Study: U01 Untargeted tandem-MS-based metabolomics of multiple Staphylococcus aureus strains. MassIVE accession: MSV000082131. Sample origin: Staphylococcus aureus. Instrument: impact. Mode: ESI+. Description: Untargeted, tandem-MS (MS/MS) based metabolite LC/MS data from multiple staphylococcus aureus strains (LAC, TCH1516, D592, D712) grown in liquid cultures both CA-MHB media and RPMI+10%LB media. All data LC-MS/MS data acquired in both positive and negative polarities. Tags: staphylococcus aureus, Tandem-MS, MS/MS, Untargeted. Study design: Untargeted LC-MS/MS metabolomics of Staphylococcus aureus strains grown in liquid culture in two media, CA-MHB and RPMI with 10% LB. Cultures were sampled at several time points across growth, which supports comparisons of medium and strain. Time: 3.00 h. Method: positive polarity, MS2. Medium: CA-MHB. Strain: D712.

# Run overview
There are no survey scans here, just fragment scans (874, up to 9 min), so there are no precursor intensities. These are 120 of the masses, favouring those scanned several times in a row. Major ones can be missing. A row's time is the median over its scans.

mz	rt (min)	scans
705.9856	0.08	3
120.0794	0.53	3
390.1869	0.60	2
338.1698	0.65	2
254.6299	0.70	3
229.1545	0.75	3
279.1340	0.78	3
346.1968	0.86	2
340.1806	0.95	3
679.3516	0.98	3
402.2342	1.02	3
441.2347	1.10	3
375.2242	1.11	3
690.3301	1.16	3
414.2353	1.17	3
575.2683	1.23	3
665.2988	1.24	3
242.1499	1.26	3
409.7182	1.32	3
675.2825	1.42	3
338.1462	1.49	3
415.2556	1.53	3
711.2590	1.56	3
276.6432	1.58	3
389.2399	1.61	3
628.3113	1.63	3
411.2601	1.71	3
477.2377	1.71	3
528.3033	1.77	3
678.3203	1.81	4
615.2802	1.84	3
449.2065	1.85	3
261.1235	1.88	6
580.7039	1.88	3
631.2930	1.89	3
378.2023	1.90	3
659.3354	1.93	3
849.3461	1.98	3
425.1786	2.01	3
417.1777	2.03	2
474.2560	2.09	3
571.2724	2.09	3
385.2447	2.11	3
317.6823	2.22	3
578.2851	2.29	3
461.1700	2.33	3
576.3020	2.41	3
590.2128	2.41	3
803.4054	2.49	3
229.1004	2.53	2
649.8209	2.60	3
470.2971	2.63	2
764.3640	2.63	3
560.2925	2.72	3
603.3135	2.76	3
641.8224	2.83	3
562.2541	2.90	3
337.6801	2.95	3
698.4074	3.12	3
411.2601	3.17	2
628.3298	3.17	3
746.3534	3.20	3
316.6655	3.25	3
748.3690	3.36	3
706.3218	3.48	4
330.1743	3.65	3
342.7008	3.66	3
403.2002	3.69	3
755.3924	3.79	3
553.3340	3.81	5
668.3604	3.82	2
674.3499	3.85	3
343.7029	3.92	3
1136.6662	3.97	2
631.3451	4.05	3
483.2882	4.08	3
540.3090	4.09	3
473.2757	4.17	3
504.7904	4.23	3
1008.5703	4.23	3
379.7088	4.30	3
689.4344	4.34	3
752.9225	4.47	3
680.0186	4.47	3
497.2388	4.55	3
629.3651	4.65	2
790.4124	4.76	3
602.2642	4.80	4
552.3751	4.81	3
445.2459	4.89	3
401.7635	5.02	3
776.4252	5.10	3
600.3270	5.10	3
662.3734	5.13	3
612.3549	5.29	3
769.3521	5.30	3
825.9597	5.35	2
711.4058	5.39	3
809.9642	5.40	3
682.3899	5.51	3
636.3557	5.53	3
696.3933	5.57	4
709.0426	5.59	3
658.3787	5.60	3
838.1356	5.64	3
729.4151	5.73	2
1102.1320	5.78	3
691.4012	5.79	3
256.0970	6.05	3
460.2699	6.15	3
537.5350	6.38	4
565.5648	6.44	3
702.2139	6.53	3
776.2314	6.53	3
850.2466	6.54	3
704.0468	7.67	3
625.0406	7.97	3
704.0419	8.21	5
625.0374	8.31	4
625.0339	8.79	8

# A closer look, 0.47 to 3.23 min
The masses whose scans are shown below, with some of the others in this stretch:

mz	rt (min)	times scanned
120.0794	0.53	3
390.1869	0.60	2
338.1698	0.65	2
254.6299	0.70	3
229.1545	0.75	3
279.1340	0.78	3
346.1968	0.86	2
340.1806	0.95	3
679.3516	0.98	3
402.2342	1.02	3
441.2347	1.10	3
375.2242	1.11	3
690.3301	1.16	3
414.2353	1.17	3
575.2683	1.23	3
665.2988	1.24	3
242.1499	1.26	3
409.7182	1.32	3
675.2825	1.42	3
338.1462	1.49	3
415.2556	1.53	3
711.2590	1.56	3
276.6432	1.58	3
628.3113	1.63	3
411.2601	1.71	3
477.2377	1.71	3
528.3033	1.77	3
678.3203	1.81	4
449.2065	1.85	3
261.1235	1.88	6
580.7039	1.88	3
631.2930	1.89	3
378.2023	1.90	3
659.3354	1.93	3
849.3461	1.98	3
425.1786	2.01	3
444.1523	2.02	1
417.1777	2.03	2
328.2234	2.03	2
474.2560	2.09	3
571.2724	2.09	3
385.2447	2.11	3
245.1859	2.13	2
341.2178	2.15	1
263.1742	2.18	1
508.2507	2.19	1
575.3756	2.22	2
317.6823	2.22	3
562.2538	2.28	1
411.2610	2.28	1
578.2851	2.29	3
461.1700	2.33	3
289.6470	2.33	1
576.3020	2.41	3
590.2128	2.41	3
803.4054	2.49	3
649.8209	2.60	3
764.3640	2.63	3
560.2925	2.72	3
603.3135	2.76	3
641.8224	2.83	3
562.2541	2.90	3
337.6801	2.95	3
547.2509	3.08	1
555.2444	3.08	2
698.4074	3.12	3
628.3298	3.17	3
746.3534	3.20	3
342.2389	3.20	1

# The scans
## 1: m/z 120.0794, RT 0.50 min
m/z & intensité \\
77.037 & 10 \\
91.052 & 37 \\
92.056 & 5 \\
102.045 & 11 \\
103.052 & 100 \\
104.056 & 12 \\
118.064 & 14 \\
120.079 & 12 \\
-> Mass differences fit NH3 to 103.052. Low-mass fragments fit 118.064 C8H8N+.

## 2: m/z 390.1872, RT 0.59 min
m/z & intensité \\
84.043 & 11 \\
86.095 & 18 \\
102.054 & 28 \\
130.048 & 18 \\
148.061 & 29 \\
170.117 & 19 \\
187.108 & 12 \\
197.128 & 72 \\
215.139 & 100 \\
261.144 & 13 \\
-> Tentatively Glu-Leu-Glu, CC(C)CC(NC(=O)C(N)CCC(=O)O)C(=O)NC(CCC(=O)O)C(=O)O or a related isomer (C16H27N3O8, [M+H]+).
Fragment ions: 84.043: C4H6NO+ | 86.095: C5H12N+ | 102.054: C4H8NO2+ | 130.048: C5H8NO3+ | 148.061: C5H10NO4+ | 170.117: C9H16NO2+ | 187.108: C8H15N2O3+ | 197.128: C10H17N2O2+ | 215.139: C10H19N2O3+ | 261.144: C11H21N2O5+

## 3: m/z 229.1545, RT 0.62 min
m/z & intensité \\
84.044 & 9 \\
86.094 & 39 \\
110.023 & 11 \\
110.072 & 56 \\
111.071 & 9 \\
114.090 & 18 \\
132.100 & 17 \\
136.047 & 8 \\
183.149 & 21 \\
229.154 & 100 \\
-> Ion formula probably C11H21N2O3+. May be an in-source fragment.
Fragment ions: 84.044: C4H6NO+ | 110.023: C5H4NO2+ | 114.090: C6H12NO+ | 132.100: C6H14NO2+ | 183.149: C10H19N2O+ | 229.154: precursor

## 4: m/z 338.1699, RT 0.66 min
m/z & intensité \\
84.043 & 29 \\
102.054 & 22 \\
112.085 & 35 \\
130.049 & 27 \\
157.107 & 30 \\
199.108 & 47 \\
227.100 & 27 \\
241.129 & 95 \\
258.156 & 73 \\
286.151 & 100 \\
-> Low-mass fragments fit 102.054 C4H8NO2+. Tentative formulas, best first: C16H24N3O5+ 0.12.

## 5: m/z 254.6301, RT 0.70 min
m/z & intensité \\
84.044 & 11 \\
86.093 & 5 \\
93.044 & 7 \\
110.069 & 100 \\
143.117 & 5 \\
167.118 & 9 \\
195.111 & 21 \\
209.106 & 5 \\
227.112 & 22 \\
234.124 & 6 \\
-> Not annotated.

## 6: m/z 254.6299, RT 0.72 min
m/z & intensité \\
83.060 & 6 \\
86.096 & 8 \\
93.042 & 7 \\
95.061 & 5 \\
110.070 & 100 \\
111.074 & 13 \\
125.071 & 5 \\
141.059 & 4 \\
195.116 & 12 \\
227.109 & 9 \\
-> Unknown.

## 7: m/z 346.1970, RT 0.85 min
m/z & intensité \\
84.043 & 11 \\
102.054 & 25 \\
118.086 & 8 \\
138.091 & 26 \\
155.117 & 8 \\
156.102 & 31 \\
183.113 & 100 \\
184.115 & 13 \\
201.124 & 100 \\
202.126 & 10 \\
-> C15H28N3O6+; most likely C15H27N3O6 as [M+H]+. No structure assigned.
Possible structures for C15H27N3O6 [M+H]+ (probability): Glu-Val-Val, CC(C)C(NC(=O)C(NC(=O)C(N)CCC(=O)O)C(C)C)C(=O)O 47% | not listed 53%
Fragment ions: 84.043: C4H6NO+ | 102.054: C4H8NO2+ | 118.086: C5H12NO2+ | 138.091: C8H12NO+ | 155.117: C8H15N2O+ | 156.102: C8H14NO2+ | 183.113: C9H15N2O2+ | 201.124: C9H17N2O3+

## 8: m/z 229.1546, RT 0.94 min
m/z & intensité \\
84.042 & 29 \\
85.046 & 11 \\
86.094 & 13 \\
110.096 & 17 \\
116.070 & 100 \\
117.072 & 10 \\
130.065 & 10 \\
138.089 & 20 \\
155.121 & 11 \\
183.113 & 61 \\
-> C11H21N2O3+; most likely C11H20N2O3 as [M+H]+. No structure assigned. Class: Carboxylic acids and derivatives.
Fragment ions: 110.096: C7H12N+ | 116.070: C5H10NO2+ | 130.065: C9H8N+ | 138.089: C8H12NO+ | 183.113: C9H15N2O2+

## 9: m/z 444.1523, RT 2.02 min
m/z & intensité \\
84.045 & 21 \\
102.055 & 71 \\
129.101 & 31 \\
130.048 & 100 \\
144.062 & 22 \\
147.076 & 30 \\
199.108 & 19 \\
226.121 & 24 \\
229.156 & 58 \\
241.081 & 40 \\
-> Low-mass fragments fit 102.055 C4H8NO2+, 84.045 C4H6NO+. Commonly read as 84.045 (glutamate or glutamine fragment), though other structures fit.

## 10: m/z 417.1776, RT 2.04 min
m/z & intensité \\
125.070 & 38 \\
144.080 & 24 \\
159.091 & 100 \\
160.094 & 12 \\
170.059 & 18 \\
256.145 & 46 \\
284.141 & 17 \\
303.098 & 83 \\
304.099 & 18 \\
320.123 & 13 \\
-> Likely O=C(O)CC(NC(=O)C(Cc1c[nH]c2ccccc12)NC(=O)C1CCCN1)C(=O)O or a close isomer (C20H24N4O6, [M+H]+).
Fragment ions: 125.070: C6H9N2O+ | 144.080: C10H10N+ | 159.091: C10H11N2+ | 170.059: C11H8NO+ | 320.123: C15H18N3O5+

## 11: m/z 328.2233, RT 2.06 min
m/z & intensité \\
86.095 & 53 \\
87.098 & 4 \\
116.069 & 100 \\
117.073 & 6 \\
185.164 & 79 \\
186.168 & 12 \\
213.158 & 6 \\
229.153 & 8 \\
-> C16H30N3O4+; most likely C16H29N3O4 as [M+H]+. No structure assigned. Class: Carboxylic acids and derivatives.
Possible structures for C16H29N3O4 [M+H]+ (probability): Ile-Val-Pro, CCC(C)C(N)C(=O)NC(C(=O)N1CCCC1C(=O)O)C(C)C 10% | Val-Ile-Pro, CCC(C)C(NC(=O)C(N)C(C)C)C(=O)N1CCCC1C(=O)O 8% | Leu-Val-Pro, CC(C)CC(N)C(=O)NC(C(=O)N1CCCC1C(=O)O)C(C)C 6% | Val-Leu-Pro, CC(C)CC(NC(=O)C(N)C(C)C)C(=O)N1CCCC1C(=O)O 4% | not listed 72%
Fragment ions: 86.095: C5H12N+ | 116.069: C5H10NO2+ | 185.164: C10H21N2O+ | 213.158: C11H21N2O2+ | 229.153: C11H21N2O3+

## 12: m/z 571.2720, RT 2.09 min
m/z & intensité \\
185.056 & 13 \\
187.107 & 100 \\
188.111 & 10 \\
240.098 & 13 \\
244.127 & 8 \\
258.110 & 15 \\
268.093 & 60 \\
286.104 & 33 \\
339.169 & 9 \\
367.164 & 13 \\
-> C24H39N6O10+; most likely C24H38N6O10 as [M+H]+. No structure assigned.
Fragment ions: 187.107: C8H15N2O3+ | 240.098: C10H14N3O4+ | 244.127: C10H18N3O4+ | 367.164: C21H23N2O4+

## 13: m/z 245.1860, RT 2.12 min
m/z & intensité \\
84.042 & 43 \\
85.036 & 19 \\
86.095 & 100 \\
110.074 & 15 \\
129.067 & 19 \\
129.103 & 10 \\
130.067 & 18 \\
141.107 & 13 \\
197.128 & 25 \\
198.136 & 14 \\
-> C12H25N2O3+; most likely C12H24N2O3 as [M+H]+. No structure assigned.
Fragment ions: 86.095: C5H12N+ | 129.103: C6H13N2O+ | 197.128: C10H17N2O2+

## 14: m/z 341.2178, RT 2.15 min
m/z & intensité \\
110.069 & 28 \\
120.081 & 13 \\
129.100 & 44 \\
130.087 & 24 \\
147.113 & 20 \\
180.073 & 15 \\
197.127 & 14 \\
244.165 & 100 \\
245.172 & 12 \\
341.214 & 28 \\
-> C16H29N4O4+; most likely C16H28N4O4 as [M+H]+. No structure assigned. This scan alone may not settle the call.
Possible structures for C16H28N4O4 [M+H]+ (probability): prolylprolyllysine, NCCCCC(NC(=O)C1CCCN1C(=O)C1CCCN1)C(=O)O 14% | not listed 86%
Fragment ions: 120.081: C8H10N+ | 130.087: C6H12NO2+ | 147.113: C6H15N2O2+ | 197.127: C10H17N2O2+ | 244.165: C11H22N3O3+ | 341.214: precursor

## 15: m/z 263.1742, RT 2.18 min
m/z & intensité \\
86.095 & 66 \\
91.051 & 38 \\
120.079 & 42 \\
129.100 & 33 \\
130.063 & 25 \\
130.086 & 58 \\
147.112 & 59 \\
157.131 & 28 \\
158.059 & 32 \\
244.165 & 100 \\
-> Low-mass fragments fit 86.095 C5H12N+.

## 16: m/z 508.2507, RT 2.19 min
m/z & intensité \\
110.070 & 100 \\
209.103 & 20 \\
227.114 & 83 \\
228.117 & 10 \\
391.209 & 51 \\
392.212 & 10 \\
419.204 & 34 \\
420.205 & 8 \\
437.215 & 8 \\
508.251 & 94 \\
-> C22H34N7O7+; most likely C22H33N7O7 as [M+H]+. No structure assigned. Class: Polypeptides.
Possible structures for C22H33N7O7 [M+H]+ (probability): CC(C)CC(NC(=O)CNC(=O)C1CCC(=O)N1)C(=O)NC(Cc1cnc[nH]1)C(=O)NC(C)C(=O)O (in silico) 12% | CCC(C)C(NC(=O)CNC(=O)C1CCC(=O)N1)C(=O)NC(Cc1cnc[nH]1)C(=O)NC(C)C(=O)O (in silico) 7% | not listed 81%
Fragment ions: 110.070: C5H8N3+ | 227.114: C9H15N4O3+ | 391.209: C18H27N6O4+ | 419.204: C19H27N6O5+ | 508.251: precursor

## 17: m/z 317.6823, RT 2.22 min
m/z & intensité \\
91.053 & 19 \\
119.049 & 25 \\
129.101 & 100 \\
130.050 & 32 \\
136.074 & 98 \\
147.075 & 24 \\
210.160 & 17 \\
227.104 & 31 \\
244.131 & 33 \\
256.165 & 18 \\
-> Unassigned.

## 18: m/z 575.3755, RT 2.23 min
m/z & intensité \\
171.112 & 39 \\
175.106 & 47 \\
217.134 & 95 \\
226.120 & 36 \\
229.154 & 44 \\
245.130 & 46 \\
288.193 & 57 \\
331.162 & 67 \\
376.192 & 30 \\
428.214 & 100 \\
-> Ion formula probably C26H51N6O8+.
Fragment ions: 171.112: C8H15N2O2+ | 175.106: C7H15N2O3+ | 217.134: C13H17N2O+ | 229.154: C11H21N2O3+ | 245.130: C19H17+ | 331.162: C13H23N4O6+ | 376.192: C17H30NO8+

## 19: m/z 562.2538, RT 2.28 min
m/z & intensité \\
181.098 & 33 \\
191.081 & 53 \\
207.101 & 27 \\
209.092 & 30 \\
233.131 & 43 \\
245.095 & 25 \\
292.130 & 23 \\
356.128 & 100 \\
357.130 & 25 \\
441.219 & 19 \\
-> C23H40N5O9S+; most likely C23H39N5O9S as [M+H]+. No structure assigned.
Fragment ions: 191.081: C10H11N2O2+ | 207.101: C12H15O3+ | 209.092: C10H13N2O3+ | 441.219: C21H33N2O8+

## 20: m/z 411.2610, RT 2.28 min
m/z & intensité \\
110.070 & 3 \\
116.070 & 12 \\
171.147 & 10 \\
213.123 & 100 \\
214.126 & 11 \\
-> Likely CC(C)C(N)C(=O)NC(C(=O)N1CCCC1C(=O)N1CCCC1C(=O)O)C(C)C or a close isomer (C20H34N4O5, [M+H]+).
Fragment ions: 116.070: C5H10NO2+ | 171.147: C9H19N2O+ | 213.123: C10H17N2O3+

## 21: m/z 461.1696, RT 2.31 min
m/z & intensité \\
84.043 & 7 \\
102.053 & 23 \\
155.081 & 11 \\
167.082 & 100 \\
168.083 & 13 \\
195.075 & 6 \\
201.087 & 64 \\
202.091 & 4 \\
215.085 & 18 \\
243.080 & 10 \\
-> Ion formula probably C18H29N4O8S+.
Fragment ions: 84.043: C4H6NO+ | 102.053: C4H8NO2+ | 155.081: C7H11N2O2+ | 167.082: C8H11N2O2+ | 195.075: C9H11N2O3+ | 201.087: C8H13N2O4+

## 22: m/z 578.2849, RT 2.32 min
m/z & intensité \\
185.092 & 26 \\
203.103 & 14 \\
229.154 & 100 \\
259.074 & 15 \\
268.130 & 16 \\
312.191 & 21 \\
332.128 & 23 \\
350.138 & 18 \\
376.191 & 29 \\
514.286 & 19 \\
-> C24H44N5O9S+; most likely C24H43N5O9S as [M+H]+. No structure assigned.
Fragment ions: 185.092: C8H13N2O3+ | 203.103: C8H15N2O4+ | 229.154: C11H21N2O3+ | 332.128: C13H22N3O5S+ | 350.138: C13H24N3O6S+

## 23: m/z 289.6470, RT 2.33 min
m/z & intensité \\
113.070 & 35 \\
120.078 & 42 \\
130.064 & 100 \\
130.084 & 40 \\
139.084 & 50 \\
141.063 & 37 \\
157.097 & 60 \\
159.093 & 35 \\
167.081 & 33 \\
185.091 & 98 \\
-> Not annotated.

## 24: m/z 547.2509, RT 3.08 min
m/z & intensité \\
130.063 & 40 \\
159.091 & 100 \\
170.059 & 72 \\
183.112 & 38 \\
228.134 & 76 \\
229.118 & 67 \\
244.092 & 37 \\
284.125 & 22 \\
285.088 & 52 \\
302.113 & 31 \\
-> C25H35N6O8+; most likely C25H34N6O8 as [M+H]+. No structure assigned. Class: Polypeptides.
Possible structures for C25H34N6O8 [M+H]+ (probability): CC(C)C(NC(=O)C(CCC(N)=O)NC(=O)C(CC(=O)O)NC(=O)C(N)Cc1c[nH]c2ccccc12)C(=O)O (in silico) 21% | not listed 79%
Fragment ions: 130.063: C9H8N+ | 159.091: C10H11N2+ | 170.059: C11H8NO+ | 183.112: C9H15N2O2+ | 228.134: C10H18N3O3+ | 244.092: C9H14N3O5+ | 302.113: C15H16N3O4+

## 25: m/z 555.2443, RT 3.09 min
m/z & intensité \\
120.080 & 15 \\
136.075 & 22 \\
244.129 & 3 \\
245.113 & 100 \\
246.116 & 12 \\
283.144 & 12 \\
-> Composition C28H35N4O8+; not identified further. Class: Polypeptides.
Fragment ions: 120.080: C8H10N+ | 136.075: C8H10NO+ | 245.113: C10H17N2O5+

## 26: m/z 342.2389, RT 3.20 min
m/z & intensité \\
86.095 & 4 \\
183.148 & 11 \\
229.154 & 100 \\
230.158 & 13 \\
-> [M+H]+ of diprotin A (C17H31N3O4); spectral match. CCC(C)C(N)C(=O)N1CCCC1C(=O)NC(C(=O)O)C(C)CC A positional isomer or stereoisomer could give the same spectrum.
Fragment ions: 86.095: C5H12N+ | 183.148: C10H19N2O+ | 229.154: C11H21N2O3+

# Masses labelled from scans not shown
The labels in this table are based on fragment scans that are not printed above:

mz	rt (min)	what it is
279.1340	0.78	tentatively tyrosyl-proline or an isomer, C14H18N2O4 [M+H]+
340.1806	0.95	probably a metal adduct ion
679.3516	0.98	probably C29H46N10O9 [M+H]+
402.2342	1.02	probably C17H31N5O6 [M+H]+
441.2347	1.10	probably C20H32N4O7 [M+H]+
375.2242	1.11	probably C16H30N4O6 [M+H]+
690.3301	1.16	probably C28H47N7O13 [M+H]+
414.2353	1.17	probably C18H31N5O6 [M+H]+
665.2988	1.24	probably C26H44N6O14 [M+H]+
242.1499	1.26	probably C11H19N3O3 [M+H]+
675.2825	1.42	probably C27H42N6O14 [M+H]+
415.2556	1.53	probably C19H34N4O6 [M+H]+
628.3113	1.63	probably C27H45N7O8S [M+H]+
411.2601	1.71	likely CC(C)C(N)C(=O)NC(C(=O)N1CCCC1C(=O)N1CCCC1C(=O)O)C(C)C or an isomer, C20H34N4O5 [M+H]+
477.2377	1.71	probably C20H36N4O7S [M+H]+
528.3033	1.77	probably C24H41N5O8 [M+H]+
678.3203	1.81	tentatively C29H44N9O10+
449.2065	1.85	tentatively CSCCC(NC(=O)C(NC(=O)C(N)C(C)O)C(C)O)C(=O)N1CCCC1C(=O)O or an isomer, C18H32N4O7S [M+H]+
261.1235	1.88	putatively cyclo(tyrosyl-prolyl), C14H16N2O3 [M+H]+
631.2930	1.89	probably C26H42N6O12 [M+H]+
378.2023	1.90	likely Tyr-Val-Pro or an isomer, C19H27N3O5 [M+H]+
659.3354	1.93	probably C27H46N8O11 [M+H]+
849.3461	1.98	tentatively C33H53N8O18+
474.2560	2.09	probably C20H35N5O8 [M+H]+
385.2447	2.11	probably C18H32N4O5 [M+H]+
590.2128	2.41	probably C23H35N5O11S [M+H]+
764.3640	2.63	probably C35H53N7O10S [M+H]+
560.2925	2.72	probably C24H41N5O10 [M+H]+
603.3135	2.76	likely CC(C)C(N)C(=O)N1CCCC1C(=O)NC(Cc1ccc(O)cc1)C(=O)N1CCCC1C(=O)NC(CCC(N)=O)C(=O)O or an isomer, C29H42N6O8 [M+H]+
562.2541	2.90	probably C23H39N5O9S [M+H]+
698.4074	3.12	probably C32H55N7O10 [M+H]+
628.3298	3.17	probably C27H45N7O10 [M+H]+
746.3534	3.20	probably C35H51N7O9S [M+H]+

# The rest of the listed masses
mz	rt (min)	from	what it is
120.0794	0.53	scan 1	no label
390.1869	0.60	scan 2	tentatively Glu-Leu-Glu or an isomer, C16H27N3O8 [M+H]+
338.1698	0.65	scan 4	no label
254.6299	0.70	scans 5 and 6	no label
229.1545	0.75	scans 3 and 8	probably C11H20N2O3 [M+H]+
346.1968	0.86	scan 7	probably C15H27N3O6 [M+H]+
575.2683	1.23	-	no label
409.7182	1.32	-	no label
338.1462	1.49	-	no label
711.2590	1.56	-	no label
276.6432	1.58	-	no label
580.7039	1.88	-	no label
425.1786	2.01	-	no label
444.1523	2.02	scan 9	no label
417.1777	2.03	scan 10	likely O=C(O)CC(NC(=O)C(Cc1c[nH]c2ccccc12)NC(=O)C1CCCN1)C(=O)O or an isomer, C20H24N4O6 [M+H]+
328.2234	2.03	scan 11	probably C16H29N3O4 [M+H]+
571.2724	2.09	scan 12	probably C24H38N6O10 [M+H]+
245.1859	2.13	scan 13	probably C12H24N2O3 [M+H]+
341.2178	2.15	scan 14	probably C16H28N4O4 [M+H]+
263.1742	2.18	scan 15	no label
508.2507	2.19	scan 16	probably C22H33N7O7 [M+H]+
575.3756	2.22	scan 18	tentatively C26H51N6O8+
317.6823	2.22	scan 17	no label
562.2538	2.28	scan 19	probably C23H39N5O9S [M+H]+
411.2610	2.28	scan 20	likely CC(C)C(N)C(=O)NC(C(=O)N1CCCC1C(=O)N1CCCC1C(=O)O)C(C)C or an isomer, C20H34N4O5 [M+H]+
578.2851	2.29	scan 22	probably C24H43N5O9S [M+H]+
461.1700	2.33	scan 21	tentatively C18H29N4O8S+
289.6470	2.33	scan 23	no label
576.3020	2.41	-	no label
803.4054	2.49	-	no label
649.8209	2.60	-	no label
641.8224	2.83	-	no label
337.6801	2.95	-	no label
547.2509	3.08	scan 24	probably C25H34N6O8 [M+H]+
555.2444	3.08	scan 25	C28H35N4O8+
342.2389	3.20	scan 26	putatively diprotin A or an isomer, C17H31N3O4 [M+H]+